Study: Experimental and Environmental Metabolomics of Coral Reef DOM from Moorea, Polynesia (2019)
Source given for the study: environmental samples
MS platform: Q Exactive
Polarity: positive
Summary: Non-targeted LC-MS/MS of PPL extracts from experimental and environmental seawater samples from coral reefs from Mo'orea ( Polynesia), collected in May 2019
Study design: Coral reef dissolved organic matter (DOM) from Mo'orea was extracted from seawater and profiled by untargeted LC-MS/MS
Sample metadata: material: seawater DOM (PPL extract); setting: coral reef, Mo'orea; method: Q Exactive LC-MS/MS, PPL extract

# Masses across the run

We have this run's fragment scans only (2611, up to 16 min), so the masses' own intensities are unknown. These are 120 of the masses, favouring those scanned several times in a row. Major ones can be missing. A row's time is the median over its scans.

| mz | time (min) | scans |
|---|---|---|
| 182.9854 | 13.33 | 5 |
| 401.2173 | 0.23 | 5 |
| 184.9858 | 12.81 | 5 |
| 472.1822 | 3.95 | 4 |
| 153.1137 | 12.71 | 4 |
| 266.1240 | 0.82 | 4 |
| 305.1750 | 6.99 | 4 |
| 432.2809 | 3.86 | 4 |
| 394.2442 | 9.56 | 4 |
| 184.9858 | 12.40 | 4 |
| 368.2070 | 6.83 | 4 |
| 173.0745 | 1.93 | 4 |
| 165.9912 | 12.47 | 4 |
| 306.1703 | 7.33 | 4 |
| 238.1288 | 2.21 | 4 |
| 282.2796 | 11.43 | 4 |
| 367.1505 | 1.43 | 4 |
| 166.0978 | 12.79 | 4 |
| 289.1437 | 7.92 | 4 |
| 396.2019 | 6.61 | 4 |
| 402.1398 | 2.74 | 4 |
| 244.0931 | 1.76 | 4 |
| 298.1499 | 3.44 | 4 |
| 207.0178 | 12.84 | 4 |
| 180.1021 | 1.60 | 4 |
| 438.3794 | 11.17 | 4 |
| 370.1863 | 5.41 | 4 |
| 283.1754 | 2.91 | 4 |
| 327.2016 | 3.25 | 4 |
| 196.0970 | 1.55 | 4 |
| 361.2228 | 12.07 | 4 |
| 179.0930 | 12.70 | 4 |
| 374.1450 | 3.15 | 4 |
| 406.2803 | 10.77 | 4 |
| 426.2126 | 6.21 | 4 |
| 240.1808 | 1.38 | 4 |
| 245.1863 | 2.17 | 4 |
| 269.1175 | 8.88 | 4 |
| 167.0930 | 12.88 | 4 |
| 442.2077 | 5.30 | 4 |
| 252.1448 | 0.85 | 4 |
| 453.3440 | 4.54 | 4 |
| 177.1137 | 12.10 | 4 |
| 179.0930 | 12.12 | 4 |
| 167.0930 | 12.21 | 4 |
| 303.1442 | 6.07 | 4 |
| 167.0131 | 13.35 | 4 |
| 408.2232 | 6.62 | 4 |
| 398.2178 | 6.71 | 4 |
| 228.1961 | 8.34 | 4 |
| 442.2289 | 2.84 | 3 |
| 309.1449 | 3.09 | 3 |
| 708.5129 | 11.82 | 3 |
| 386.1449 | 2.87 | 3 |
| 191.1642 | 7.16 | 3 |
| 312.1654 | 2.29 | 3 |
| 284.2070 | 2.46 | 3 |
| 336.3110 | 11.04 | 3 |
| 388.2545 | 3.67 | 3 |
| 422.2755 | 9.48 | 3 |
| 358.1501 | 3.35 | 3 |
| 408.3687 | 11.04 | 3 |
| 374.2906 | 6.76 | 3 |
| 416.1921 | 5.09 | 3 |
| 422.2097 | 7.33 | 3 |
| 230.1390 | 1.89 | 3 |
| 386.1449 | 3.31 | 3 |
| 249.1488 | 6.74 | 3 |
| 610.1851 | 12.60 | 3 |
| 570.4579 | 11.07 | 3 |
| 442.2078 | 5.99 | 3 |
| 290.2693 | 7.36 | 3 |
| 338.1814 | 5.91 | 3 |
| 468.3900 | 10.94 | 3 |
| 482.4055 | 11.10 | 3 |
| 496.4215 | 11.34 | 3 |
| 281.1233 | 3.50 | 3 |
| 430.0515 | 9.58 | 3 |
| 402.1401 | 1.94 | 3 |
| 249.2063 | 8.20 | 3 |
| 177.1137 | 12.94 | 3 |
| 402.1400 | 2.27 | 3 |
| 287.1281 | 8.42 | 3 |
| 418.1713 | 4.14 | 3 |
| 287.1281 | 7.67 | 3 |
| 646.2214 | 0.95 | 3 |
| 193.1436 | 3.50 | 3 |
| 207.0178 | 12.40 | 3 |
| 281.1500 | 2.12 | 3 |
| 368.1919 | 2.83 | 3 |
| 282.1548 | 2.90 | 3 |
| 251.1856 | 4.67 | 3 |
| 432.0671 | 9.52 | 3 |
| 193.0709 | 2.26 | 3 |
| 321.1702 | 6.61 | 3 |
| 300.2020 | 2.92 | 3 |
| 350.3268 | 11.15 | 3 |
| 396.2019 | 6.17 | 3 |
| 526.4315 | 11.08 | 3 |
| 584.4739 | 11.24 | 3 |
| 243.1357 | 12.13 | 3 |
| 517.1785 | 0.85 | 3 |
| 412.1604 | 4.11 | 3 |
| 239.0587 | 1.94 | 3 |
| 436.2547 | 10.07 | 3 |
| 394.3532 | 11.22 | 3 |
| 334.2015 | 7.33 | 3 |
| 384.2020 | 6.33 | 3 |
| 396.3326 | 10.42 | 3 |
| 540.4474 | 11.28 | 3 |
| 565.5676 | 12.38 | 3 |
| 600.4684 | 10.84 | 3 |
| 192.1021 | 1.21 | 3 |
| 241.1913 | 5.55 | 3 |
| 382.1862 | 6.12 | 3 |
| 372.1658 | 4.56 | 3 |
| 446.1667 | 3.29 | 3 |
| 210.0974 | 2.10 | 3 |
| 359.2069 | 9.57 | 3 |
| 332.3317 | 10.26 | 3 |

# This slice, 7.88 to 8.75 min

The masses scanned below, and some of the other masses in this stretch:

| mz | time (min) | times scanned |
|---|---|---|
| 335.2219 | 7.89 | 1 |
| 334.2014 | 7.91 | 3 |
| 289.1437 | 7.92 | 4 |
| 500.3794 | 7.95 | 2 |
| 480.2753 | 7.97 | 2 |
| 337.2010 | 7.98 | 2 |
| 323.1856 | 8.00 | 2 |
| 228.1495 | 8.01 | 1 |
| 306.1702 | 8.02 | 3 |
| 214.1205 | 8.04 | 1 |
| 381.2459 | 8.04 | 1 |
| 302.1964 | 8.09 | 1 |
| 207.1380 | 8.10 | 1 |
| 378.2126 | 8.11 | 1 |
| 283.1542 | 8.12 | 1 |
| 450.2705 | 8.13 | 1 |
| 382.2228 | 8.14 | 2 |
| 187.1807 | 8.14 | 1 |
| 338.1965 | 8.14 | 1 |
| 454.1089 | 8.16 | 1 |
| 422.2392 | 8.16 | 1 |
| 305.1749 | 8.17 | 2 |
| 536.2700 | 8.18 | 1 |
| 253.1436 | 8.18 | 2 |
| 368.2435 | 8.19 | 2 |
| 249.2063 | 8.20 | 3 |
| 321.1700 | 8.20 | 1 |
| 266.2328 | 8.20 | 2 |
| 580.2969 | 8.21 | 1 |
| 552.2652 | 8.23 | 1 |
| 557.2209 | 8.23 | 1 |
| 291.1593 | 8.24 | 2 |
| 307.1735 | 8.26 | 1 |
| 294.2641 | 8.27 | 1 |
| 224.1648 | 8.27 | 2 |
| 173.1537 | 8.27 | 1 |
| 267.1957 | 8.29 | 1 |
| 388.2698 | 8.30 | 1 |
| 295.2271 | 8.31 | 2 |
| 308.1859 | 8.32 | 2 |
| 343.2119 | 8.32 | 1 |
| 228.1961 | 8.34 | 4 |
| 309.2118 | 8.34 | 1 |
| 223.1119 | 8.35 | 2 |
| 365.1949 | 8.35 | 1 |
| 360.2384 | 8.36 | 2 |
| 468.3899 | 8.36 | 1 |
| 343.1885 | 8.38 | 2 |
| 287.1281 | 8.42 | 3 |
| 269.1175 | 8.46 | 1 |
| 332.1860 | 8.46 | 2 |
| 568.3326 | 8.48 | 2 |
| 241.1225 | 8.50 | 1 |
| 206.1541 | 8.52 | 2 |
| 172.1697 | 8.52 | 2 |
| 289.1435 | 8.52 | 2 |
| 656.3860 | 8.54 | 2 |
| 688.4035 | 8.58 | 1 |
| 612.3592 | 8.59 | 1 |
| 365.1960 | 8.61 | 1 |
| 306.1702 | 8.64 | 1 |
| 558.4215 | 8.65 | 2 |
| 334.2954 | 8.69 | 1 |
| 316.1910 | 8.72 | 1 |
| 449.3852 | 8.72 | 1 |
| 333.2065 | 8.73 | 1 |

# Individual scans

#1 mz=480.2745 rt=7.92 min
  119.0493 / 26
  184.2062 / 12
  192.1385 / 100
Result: Tentative composition C27H39NNaO5+. Another ion of the same compound would help confirm this.
Peaks: 119.0493: C8H7O+ | 184.2062: C12H26N+ | 192.1385: C12H18NO+

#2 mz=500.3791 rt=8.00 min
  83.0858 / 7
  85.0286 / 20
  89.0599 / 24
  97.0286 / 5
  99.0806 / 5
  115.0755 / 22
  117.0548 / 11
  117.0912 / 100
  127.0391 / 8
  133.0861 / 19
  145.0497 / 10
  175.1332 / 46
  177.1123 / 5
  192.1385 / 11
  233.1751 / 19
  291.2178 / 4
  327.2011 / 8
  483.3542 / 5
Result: [M+NH4]+ of C24H50O9; probably PPG (8), CC(O)COC(C)COC(C)COC(C)COC(C)COC(C)COC(C)COC(C)CO or a near isomer. Class: Organooxygen compounds.
Ranked candidates for C24H50O9 [M+NH4]+: PPG (8), CC(O)COC(C)COC(C)COC(C)COC(C)COC(C)COC(C)COC(C)CO, p=0.45 | CC(O)COC(C)COC(C)COC(C)COCC(C)OCC(C)OCC(C)OCC(C)O, p=0.11 | OCCCOCCCOCCCOCCCOCCCOCCCOCCCOCCCO, p=0.07 | none of these, p=0.37
Peaks: 83.0858: C6H11+ | 85.0286: C4H5O2+ | 89.0599: C4H9O2+ | 97.0286: C5H5O2+ | 99.0806: C6H11O+ | 115.0755: C6H11O2+ | 117.0548: C5H9O3+ | 117.0912: C6H13O2+ | 127.0391: C6H7O3+ | 133.0861: C6H13O3+ | 145.0497: C6H9O4+ | 175.1332: C9H19O3+ | 177.1123: C8H17O4+ | 192.1385: C12H18NO+ | 233.1751: C12H25O4+ | 327.2011: C14H31O8+ | 483.3542: C24H51O9+

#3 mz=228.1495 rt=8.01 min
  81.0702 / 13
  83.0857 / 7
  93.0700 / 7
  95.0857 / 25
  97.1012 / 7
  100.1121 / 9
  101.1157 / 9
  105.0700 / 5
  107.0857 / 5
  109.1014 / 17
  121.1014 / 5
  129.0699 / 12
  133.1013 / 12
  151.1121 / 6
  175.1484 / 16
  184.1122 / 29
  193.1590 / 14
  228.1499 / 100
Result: Tentative composition C14H18N3+. This scan alone may not settle the call.
Peaks: 81.0702: C6H9+ | 83.0857: C6H11+ | 93.0700: C7H9+ | 95.0857: C7H11+ | 97.1012: C7H13+ | 100.1121: C6H14N+ | 105.0700: C8H9+ | 107.0857: C8H11+ | 109.1014: C8H13+ | 121.1014: C9H13+ | 129.0699: C10H9+ | 133.1013: C10H13+ | 184.1122: C13H14N+ | 228.1499: precursor

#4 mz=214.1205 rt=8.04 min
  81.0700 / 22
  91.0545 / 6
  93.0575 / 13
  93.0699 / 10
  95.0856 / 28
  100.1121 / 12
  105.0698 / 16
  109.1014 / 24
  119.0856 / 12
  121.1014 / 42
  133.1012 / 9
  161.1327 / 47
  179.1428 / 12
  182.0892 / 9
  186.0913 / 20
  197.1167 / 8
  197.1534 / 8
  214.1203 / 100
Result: C12H17NNaO+; most likely C12H17NO as [M+Na]+. No structure assigned.
Peaks: 81.0700: C6H9+ | 91.0545: C7H7+ | 93.0575: C6H7N+• | 93.0699: C7H9+ | 95.0856: C7H11+ | 100.1121: C6H14N+ | 105.0698: C8H9+ | 109.1014: C8H13+ | 119.0856: C9H11+ | 121.1014: C9H13+ | 133.1012: C10H13+ | 161.1327: C12H17+ | 214.1203: precursor

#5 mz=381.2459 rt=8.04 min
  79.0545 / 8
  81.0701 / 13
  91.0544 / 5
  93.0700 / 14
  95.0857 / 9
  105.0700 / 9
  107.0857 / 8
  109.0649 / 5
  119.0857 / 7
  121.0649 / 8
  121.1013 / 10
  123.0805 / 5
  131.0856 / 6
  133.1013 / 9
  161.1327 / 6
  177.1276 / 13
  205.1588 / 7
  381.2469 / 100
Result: Candidate ion formulas, none certain: C22H37O3S+ 0.53. Assuming C22H37O3S+: fragment formulas: 205.1588 C14H21O+, 177.1276 C12H17O+, 161.1327 C12H17+, 133.1013 C10H13+, 131.0856 C10H11+, 123.0805 C8H11O+, 121.1013 C9H13+, 121.0649 C8H9O+, 119.0857 C9H11+, 109.0649 C7H9O+, 107.0857 C8H11+, 105.0700 C8H9+, 95.0857 C7H11+, 93.0700 C7H9+, 91.0544 C7H7+, 81.0701 C6H9+, 79.0545 C6H7+.

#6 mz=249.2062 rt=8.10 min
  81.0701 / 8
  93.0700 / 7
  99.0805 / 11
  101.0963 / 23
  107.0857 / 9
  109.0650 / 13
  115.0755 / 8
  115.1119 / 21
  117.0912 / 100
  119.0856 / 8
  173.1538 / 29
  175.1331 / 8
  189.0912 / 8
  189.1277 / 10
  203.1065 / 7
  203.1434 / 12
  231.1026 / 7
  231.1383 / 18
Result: C13H29O4+; most likely C13H28O4 as [M+H]+. No structure assigned. Class: Organooxygen compounds.
Peaks: 81.0701: C6H9+ | 93.0700: C7H9+ | 99.0805: C6H11O+ | 101.0963: C6H13O+ | 107.0857: C8H11+ | 109.0650: C7H9O+ | 115.0755: C6H11O2+ | 115.1119: C7H15O+ | 117.0912: C6H13O2+ | 119.0856: C9H11+ | 173.1538: C10H21O2+ | 175.1331: C9H19O3+

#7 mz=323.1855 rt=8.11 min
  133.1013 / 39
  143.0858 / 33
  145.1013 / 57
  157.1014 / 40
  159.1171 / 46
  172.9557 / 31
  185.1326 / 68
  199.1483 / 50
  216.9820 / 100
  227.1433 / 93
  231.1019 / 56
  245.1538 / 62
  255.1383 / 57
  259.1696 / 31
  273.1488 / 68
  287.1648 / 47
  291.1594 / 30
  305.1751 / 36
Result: C18H27O5+; most likely C18H26O5 as [M+H]+. No structure assigned.
Peaks: 133.1013: C10H13+ | 143.0858: C11H11+ | 145.1013: C11H13+ | 157.1014: C12H13+ | 159.1171: C12H15+ | 185.1326: C14H17+ | 199.1483: C15H19+ | 227.1433: C16H19O+ | 245.1538: C16H21O2+ | 255.1383: C17H19O2+ | 259.1696: C17H23O2+ | 273.1488: C17H21O3+ | 287.1648: C18H23O3+ | 291.1594: C17H23O4+ | 305.1751: C18H25O4+

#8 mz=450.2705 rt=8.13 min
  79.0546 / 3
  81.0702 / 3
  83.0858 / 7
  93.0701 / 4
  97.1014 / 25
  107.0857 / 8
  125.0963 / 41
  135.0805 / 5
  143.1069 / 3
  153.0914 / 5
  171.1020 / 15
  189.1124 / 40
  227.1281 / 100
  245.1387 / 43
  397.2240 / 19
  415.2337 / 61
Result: Tentative composition C21H40NO9+.
Peaks: 83.0858: C6H11+ | 97.1014: C7H13+ | 107.0857: C8H11+ | 125.0963: C8H13O+ | 135.0805: C9H11O+ | 153.0914: C9H13O2+ | 171.1020: C9H15O3+ | 189.1124: C9H17O4+ | 227.1281: C12H19O4+ | 245.1387: C12H21O5+ | 397.2240: C21H33O7+ | 415.2337: C21H35O8+

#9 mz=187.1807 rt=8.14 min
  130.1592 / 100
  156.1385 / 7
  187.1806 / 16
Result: C10H23N2O+; most likely C10H22N2O as [M+H]+. No structure assigned.
Ranked candidates for C10H22N2O [M+H]+: 1,1-dibutyl-3-methylurea, CCCCN(CCCC)C(=O)NC, p=0.31 | none of these, p=0.69
Peaks: 130.1592: C8H20N+ | 156.1385: C9H18NO+ | 187.1806: precursor

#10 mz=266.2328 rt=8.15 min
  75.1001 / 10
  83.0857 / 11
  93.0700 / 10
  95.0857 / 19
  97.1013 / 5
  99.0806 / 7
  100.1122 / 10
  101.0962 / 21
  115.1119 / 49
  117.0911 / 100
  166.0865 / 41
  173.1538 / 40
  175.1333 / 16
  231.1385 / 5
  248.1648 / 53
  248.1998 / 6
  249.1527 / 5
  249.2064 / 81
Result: Elutes with scan 6, and together they fit one molecule, C13H28O4, as [M+H]+ there and [M+NH4]+ here. [M+NH4]+ of C13H28O4; a weak lead is Tri(propylene glycol) butyl ether, CCCCOCC(C)OCC(C)OCC(C)O or something close to it. Class: Organooxygen compounds.
Peaks: 83.0857: C6H11+ | 93.0700: C7H9+ | 95.0857: C7H11+ | 97.1013: C7H13+ | 99.0806: C6H11O+ | 101.0962: C6H13O+ | 115.1119: C7H15O+ | 117.0911: C6H13O2+ | 173.1538: C10H21O2+ | 249.2064: C13H29O4+

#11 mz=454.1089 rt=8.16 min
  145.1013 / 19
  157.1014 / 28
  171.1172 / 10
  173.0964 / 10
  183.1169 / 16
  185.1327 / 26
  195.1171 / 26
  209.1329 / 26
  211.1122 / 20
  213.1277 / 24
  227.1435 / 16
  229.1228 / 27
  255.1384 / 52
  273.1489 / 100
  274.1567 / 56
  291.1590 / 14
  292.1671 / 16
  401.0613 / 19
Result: By mass alone: 171.1172 C13H15+, 157.1014 C12H13+, 145.1013 C11H13+.

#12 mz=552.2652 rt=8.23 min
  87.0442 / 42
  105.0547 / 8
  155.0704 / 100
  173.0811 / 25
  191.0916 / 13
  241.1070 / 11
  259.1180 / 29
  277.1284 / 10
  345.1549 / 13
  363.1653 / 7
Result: [M+NH4]+ of C24H38O13, probably CC(O)CC(=O)OC(C)CC(=O)OC(C)CC(=O)OC(C)CC(=O)OC(C)CC(=O)OC(C)CC(=O)O. Class: Carboxylic acids and derivatives.
Ranked candidates for C24H38O13 [M+NH4]+: CC(O)CC(=O)OC(C)CC(=O)OC(C)CC(=O)OC(C)CC(=O)OC(C)CC(=O)OC(C)CC(=O)O, p=0.76 | none of these, p=0.24
Peaks: 87.0442: C4H7O2+ | 105.0547: C4H9O3+ | 155.0704: C8H11O3+ | 173.0811: C8H13O4+ | 191.0916: C8H15O5+ | 241.1070: C12H17O5+ | 259.1180: C12H19O6+ | 277.1284: C12H21O7+ | 345.1549: C16H25O8+ | 363.1653: C16H27O9+

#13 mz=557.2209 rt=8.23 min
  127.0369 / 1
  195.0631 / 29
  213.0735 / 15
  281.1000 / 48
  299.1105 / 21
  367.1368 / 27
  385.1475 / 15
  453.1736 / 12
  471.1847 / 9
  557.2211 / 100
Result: Comes out with scan 12, and the two masses fit one molecule, C24H38O13, as [M+NH4]+ there and [M+Na]+ here. [M+Na]+ of C24H38O13, probably CC(O)CC(=O)OC(C)CC(=O)OC(C)CC(=O)OC(C)CC(=O)OC(C)CC(=O)OC(C)CC(=O)O. Class: Carboxylic acids and derivatives.
Ranked candidates for C24H38O13 [M+Na]+: CC(O)CC(=O)OC(C)CC(=O)OC(C)CC(=O)OC(C)CC(=O)OC(C)CC(=O)OC(C)CC(=O)O, p=0.79 | none of these, p=0.21
Peaks: 195.0631: C8H12NaO4+ | 213.0735: C8H14NaO5+ | 281.1000: C12H18NaO6+ | 299.1105: C12H20NaO7+ | 367.1368: C16H24NaO8+ | 385.1475: C16H26NaO9+ | 453.1736: C20H30NaO10+ | 471.1847: C20H32NaO11+ | 557.2211: precursor

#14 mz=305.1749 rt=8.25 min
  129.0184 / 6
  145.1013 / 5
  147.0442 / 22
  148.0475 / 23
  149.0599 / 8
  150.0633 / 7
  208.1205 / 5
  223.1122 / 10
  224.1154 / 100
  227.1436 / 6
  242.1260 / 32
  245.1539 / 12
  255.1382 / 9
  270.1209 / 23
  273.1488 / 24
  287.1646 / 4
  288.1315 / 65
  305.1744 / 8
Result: Ion formula C18H25O4+; adduct and structure open. This scan alone may not settle the call. Much of the strong signal is not assigned to this ion.

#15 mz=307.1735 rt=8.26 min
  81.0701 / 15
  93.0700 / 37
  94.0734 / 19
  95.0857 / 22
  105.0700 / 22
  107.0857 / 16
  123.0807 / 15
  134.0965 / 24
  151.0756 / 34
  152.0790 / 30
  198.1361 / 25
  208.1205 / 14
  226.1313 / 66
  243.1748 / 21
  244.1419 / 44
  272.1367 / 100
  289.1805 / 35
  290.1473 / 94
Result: Precursor loses NH3 to 290.1473, H2O + NH3 to 272.1367. By mass alone: 151.0756 C9H11O2+, 134.0965 C9H12N+, 123.0807 C8H11O+, 107.0857 C8H11+, 105.0700 C8H9+, 95.0857 C7H11+, 93.0700 C7H9+, 81.0701 C6H9+. Candidate ion formulas, none certain: C13H24N4NaO3+ 0.27.

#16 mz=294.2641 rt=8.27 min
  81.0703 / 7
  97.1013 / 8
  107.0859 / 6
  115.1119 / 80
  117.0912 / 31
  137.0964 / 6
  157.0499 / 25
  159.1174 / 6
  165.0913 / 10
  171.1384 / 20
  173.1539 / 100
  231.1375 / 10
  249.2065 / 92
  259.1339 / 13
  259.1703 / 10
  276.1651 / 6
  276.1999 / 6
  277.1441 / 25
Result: C15H36NO4+; most likely C15H32O4 as [M+NH4]+. No structure assigned.
Ranked candidates for C15H32O4 [M+NH4]+: 1-[2-[2-(2-ethoxypropoxy)propoxy]propoxy]butane, CCCCOCC(C)OCC(C)OCC(C)OCC, p=0.11 | none of these, p=0.89
Peaks: 81.0703: C6H9+ | 97.1013: C7H13+ | 107.0859: C8H11+ | 115.1119: C7H15O+ | 117.0912: C6H13O2+ | 137.0964: C9H13O+ | 249.2065: C13H29O4+

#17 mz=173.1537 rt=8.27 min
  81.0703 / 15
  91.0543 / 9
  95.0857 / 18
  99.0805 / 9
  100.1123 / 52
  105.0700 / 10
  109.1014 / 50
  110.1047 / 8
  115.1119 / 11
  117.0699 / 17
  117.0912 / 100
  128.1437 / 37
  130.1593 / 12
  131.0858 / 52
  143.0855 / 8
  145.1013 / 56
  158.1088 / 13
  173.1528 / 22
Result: C10H21O2+; most likely C10H20O2 as [M+H]+. No structure assigned.

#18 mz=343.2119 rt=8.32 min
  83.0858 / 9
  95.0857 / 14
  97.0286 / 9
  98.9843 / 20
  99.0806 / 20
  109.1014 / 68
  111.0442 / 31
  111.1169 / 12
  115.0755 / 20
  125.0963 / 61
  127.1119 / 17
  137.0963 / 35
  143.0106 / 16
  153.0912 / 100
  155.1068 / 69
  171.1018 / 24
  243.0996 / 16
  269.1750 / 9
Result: C18H31O6+; most likely C18H30O6 as [M+H]+. No structure assigned.
Peaks: 83.0858: C6H11+ | 95.0857: C7H11+ | 97.0286: C5H5O2+ | 99.0806: C6H11O+ | 109.1014: C8H13+ | 111.0442: C6H7O2+ | 111.1169: C8H15+ | 115.0755: C6H11O2+ | 125.0963: C8H13O+ | 127.1119: C8H15O+ | 137.0963: C9H13O+ | 153.0912: C9H13O2+ | 155.1068: C9H15O2+ | 171.1018: C9H15O3+ | 269.1750: C15H25O4+

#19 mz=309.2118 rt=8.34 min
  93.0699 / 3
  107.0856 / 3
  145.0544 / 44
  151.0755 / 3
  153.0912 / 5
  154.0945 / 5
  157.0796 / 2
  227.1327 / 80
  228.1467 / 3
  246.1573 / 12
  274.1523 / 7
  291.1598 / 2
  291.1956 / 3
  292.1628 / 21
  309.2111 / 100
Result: Tentative composition C16H29N4S+.
Peaks: 145.0544: C4H9N4S+ | 227.1327: C10H19N4S+ | 309.2111: precursor

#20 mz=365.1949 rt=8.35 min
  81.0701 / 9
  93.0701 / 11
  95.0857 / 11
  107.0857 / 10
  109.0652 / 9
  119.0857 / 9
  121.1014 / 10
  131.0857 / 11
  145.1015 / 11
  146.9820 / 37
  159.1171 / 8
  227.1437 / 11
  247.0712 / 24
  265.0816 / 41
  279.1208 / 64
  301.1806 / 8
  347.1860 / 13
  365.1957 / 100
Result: Elutes with scan 18, and together they fit one molecule, C18H30O6, as [M+H]+ there and [M+Na]+ here. From this scan alone: C20H29O6+; most likely C20H28O6 as [M+H]+. No structure assigned. This scan alone may not settle the call.
Peaks: 81.0701: C6H9+ | 93.0701: C7H9+ | 95.0857: C7H11+ | 107.0857: C8H11+ | 109.0652: C7H9O+ | 119.0857: C9H11+ | 121.1014: C9H13+ | 131.0857: C10H11+ | 145.1015: C11H13+ | 159.1171: C12H15+ | 227.1437: C16H19O+ | 301.1806: C19H25O3+ | 347.1860: C20H27O5+ | 365.1957: precursor

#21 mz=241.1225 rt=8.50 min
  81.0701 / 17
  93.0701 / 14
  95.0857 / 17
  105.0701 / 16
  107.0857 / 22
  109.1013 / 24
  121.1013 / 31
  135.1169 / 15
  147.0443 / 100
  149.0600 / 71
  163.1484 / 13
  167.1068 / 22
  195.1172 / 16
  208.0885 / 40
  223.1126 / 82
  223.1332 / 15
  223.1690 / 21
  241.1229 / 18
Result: Ion formula C16H17O2+; adduct and structure open.
Peaks: 81.0701: C6H9+ | 93.0701: C7H9+ | 95.0857: C7H11+ | 105.0701: C8H9+ | 107.0857: C8H11+ | 109.1013: C8H13+ | 121.1013: C9H13+ | 147.0443: C9H7O2+ | 149.0600: C9H9O2+ | 195.1172: C15H15+ | 208.0885: C15H12O+• | 223.1126: C16H15O+ | 241.1229: precursor

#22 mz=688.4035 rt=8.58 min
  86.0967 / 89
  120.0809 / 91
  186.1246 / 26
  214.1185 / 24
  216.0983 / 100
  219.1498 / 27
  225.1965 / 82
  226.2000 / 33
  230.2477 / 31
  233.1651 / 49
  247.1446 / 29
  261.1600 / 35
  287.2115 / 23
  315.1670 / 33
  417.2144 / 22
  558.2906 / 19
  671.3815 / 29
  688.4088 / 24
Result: C34H54N7O8+; most likely C34H53N7O8 as [M+H]+. No structure assigned. Class: Carboxylic acids and derivatives.
Peaks: 86.0967: C5H12N+ | 120.0809: C8H10N+ | 186.1246: C8H16N3O2+ | 214.1185: C9H16N3O3+ | 216.0983: C8H14N3O4+ | 219.1498: C13H19N2O+ | 225.1965: C13H25N2O+ | 230.2477: C14H32NO+ | 233.1651: C14H21N2O+ | 247.1446: C14H19N2O2+ | 261.1600: C15H21N2O2+ | 287.2115: C18H27N2O+ | 315.1670: C13H23N4O5+ | 417.2144: C21H29N4O5+ | 688.4088: precursor

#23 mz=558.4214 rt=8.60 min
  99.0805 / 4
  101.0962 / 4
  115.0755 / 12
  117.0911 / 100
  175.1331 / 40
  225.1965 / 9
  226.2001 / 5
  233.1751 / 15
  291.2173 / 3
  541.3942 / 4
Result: [M+NH4]+ of C27H56O10; best candidate, uncertain: PPG (9), CC(O)COC(C)COC(C)COC(C)COC(C)COC(C)COC(C)COC(C)COC(C)CO. Class: Organooxygen compounds.
Ranked candidates for C27H56O10 [M+NH4]+: PPG (9), CC(O)COC(C)COC(C)COC(C)COC(C)COC(C)COC(C)COC(C)COC(C)CO, p=0.67 | none of these, p=0.33
Peaks: 99.0805: C6H11O+ | 115.0755: C6H11O2+ | 117.0911: C6H13O2+ | 175.1331: C9H19O3+ | 233.1751: C12H25O4+

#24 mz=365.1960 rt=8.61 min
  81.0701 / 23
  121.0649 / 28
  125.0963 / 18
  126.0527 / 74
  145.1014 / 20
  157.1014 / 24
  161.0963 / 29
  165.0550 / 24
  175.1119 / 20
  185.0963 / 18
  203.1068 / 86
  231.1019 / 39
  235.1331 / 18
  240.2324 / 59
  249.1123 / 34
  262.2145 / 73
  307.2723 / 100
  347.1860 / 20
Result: C20H29O6+; most likely C20H28O6 as [M+H]+. No structure assigned.
Peaks: 81.0701: C6H9+ | 121.0649: C8H9O+ | 125.0963: C8H13O+ | 145.1014: C11H13+ | 157.1014: C12H13+ | 161.0963: C11H13O+ | 165.0550: C9H9O3+ | 175.1119: C12H15O+ | 185.0963: C13H13O+ | 203.1068: C13H15O2+ | 231.1019: C14H15O3+ | 235.1331: C14H19O3+ | 249.1123: C14H17O4+ | 347.1860: C20H27O5+

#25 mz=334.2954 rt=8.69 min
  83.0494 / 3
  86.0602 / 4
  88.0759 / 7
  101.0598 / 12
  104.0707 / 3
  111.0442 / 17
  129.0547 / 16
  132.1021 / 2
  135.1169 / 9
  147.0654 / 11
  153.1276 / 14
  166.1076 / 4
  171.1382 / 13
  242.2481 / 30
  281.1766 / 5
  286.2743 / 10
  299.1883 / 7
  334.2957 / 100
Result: Tentative composition C18H40NO4+.
Peaks: 83.0494: C5H7O+ | 86.0602: C4H8NO+ | 88.0759: C4H10NO+ | 101.0598: C5H9O2+ | 104.0707: C4H10NO2+ | 111.0442: C6H7O2+ | 129.0547: C6H9O3+ | 132.1021: C6H14NO2+ | 135.1169: C10H15+ | 147.0654: C6H11O4+ | 153.1276: C10H17O+ | 166.1076: C6H16NO4+ | 171.1382: C10H19O2+ | 242.2481: C15H32NO+ | 286.2743: C17H36NO2+ | 334.2957: precursor

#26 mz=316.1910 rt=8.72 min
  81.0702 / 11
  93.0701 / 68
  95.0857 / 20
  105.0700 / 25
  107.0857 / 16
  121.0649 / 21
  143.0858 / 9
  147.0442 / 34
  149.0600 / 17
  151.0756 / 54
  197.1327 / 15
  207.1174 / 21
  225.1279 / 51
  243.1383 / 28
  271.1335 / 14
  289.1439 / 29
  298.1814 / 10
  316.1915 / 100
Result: C19H26NO3+; most likely C19H25NO3 as [M+H]+. No structure assigned.
Peaks: 81.0702: C6H9+ | 93.0701: C7H9+ | 95.0857: C7H11+ | 105.0700: C8H9+ | 107.0857: C8H11+ | 121.0649: C8H9O+ | 143.0858: C11H11+ | 147.0442: C9H7O2+ | 149.0600: C9H9O2+ | 151.0756: C9H11O2+ | 197.1327: C15H17+ | 207.1174: C16H15+ | 225.1279: C16H17O+ | 243.1383: C16H19O2+ | 271.1335: C17H19O3+ | 298.1814: C19H24NO2+ | 316.1915: precursor

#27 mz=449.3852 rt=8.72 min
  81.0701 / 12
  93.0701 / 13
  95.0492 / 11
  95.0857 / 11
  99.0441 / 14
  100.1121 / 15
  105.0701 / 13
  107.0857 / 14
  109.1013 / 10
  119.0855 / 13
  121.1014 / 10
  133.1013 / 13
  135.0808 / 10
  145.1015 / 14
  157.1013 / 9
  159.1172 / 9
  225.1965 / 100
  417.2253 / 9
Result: Ion formula C26H49N4O2+; adduct and structure open.
Peaks: 81.0701: C6H9+ | 93.0701: C7H9+ | 95.0492: C6H7O+ | 95.0857: C7H11+ | 99.0441: C5H7O2+ | 100.1121: C6H14N+ | 105.0701: C8H9+ | 107.0857: C8H11+ | 109.1013: C8H13+ | 119.0855: C9H11+ | 121.1014: C9H13+ | 133.1013: C10H13+ | 135.0808: C9H11O+ | 145.1015: C11H13+ | 157.1013: C12H13+ | 159.1172: C12H15+ | 225.1965: C13H25N2O+

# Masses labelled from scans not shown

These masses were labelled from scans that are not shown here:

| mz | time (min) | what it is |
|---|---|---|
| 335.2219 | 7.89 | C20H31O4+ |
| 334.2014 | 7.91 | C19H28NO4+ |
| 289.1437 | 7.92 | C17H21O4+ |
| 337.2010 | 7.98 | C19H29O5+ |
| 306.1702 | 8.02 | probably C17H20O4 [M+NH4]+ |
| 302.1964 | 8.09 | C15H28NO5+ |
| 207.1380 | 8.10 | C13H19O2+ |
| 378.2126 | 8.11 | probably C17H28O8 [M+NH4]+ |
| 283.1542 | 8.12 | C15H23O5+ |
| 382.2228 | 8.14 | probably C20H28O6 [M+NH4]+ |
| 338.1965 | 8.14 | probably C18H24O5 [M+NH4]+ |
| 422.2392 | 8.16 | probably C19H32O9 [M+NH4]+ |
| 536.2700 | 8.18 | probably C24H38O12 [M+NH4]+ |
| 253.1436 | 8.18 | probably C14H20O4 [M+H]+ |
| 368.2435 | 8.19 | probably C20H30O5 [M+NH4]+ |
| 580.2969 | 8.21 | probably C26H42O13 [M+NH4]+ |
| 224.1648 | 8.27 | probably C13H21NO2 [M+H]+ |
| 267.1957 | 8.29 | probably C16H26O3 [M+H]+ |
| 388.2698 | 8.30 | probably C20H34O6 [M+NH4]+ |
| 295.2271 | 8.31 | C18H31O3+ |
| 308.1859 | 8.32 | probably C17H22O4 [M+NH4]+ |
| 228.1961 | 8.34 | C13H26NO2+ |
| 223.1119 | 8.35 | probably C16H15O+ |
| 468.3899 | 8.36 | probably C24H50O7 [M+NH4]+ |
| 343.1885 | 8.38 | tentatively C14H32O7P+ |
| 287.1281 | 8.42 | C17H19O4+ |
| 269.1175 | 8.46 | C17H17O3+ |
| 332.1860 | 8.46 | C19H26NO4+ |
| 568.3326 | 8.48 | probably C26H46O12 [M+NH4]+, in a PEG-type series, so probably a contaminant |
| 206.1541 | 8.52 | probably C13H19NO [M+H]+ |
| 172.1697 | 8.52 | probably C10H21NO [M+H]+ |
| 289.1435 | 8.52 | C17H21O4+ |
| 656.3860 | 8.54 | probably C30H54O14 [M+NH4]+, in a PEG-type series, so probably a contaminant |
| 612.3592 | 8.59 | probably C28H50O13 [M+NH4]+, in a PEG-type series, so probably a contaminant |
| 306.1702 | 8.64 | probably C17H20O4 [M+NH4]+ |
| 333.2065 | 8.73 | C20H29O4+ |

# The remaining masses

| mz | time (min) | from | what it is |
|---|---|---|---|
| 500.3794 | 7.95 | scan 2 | likely PPG (8) or an isomer, C24H50O9 [M+NH4]+, usually a lab contaminant |
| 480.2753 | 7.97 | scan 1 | tentatively C27H39NNaO5+ |
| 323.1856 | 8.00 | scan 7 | probably C18H26O5 [M+H]+ |
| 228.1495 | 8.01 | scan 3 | tentatively C14H18N3+ |
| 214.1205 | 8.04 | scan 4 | probably C12H17NO [M+Na]+ |
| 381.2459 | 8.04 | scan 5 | unlabelled |
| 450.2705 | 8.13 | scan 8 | tentatively C21H40NO9+ |
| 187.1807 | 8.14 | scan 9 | probably C10H22N2O [M+H]+ |
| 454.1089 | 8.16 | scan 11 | unlabelled |
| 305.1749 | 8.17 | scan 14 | probably C18H25O4+ (the spectrum may be mixed) |
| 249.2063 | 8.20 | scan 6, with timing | probably [M+H]+ of the molecule that gives 266.2328 (tentatively Tri(propylene glycol) butyl ether or an isomer), usually a lab contaminant |
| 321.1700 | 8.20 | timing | probably [M+H]+ of the molecule that gives 338.1965 (C18H24O5) |
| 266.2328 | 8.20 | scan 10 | tentatively Tri(propylene glycol) butyl ether or an isomer, C13H28O4 [M+NH4]+, usually a lab contaminant |
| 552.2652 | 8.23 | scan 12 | likely CC(O)CC(=O)OC(C)CC(=O)OC(C)CC(=O)OC(C)CC(=O)OC(C)CC(=O)OC(C)CC(=O)O, C24H38O13 [M+NH4]+, usually a lab contaminant |
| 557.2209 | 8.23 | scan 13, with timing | probably [M+Na]+ of the molecule that gives 552.2652 (C24H38O13), usually a lab contaminant |
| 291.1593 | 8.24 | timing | probably [M+H]+ of the molecule that gives 308.1859 (C17H22O4) |
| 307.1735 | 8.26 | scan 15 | unlabelled |
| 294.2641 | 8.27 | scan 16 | probably C15H32O4 [M+NH4]+ |
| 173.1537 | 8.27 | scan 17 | probably C10H20O2 [M+H]+ |
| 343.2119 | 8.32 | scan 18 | probably C18H30O6 [M+H]+ |
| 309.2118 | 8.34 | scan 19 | tentatively C16H29N4S+ |
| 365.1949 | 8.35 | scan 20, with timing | probably C20H28O6 [M+H]+, though it may just be [M+Na]+ of the molecule that gives 343.2119 (C18H30O6) |
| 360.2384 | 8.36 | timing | probably [M+NH4]+ of the molecule that gives 343.2119 (C18H30O6) |
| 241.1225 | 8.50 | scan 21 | C16H17O2+ |
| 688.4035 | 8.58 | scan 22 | probably C34H53N7O8 [M+H]+ |
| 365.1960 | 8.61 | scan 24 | probably C20H28O6 [M+H]+ |
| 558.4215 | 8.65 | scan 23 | tentatively PPG (9), C27H56O10 [M+NH4]+, usually a lab contaminant |
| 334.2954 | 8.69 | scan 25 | tentatively C18H40NO4+ |
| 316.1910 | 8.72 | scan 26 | probably C19H25NO3 [M+H]+ |
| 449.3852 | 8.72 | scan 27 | C26H49N4O2+ |

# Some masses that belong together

- At 8.14 min, 2 masses probably come from one molecule, C18H24O5: 338.1965 [M+NH4]+ and 321.1700 [M+H]+.
- At 8.20 min, 2 masses probably come from one molecule, tentatively Tri(propylene glycol) butyl ether or an isomer (C13H28O4), usually a lab contaminant: 266.2328 [M+NH4]+ and 249.2063 [M+H]+.
- At 8.23 min, 2 masses probably come from one molecule, likely CC(O)CC(=O)OC(C)CC(=O)OC(C)CC(=O)OC(C)CC(=O)OC(C)CC(=O)OC(C)CC(=O)O (C24H38O13), usually a lab contaminant: 552.2652 [M+NH4]+ and 557.2209 [M+Na]+.
- At 8.32 min, 2 masses probably come from one molecule, C17H22O4: 308.1859 [M+NH4]+ and 291.1593 [M+H]+.
- At 8.32 min, 2 masses probably come from one molecule, C18H30O6: 343.2119 [M+H]+ and 360.2384 [M+NH4]+.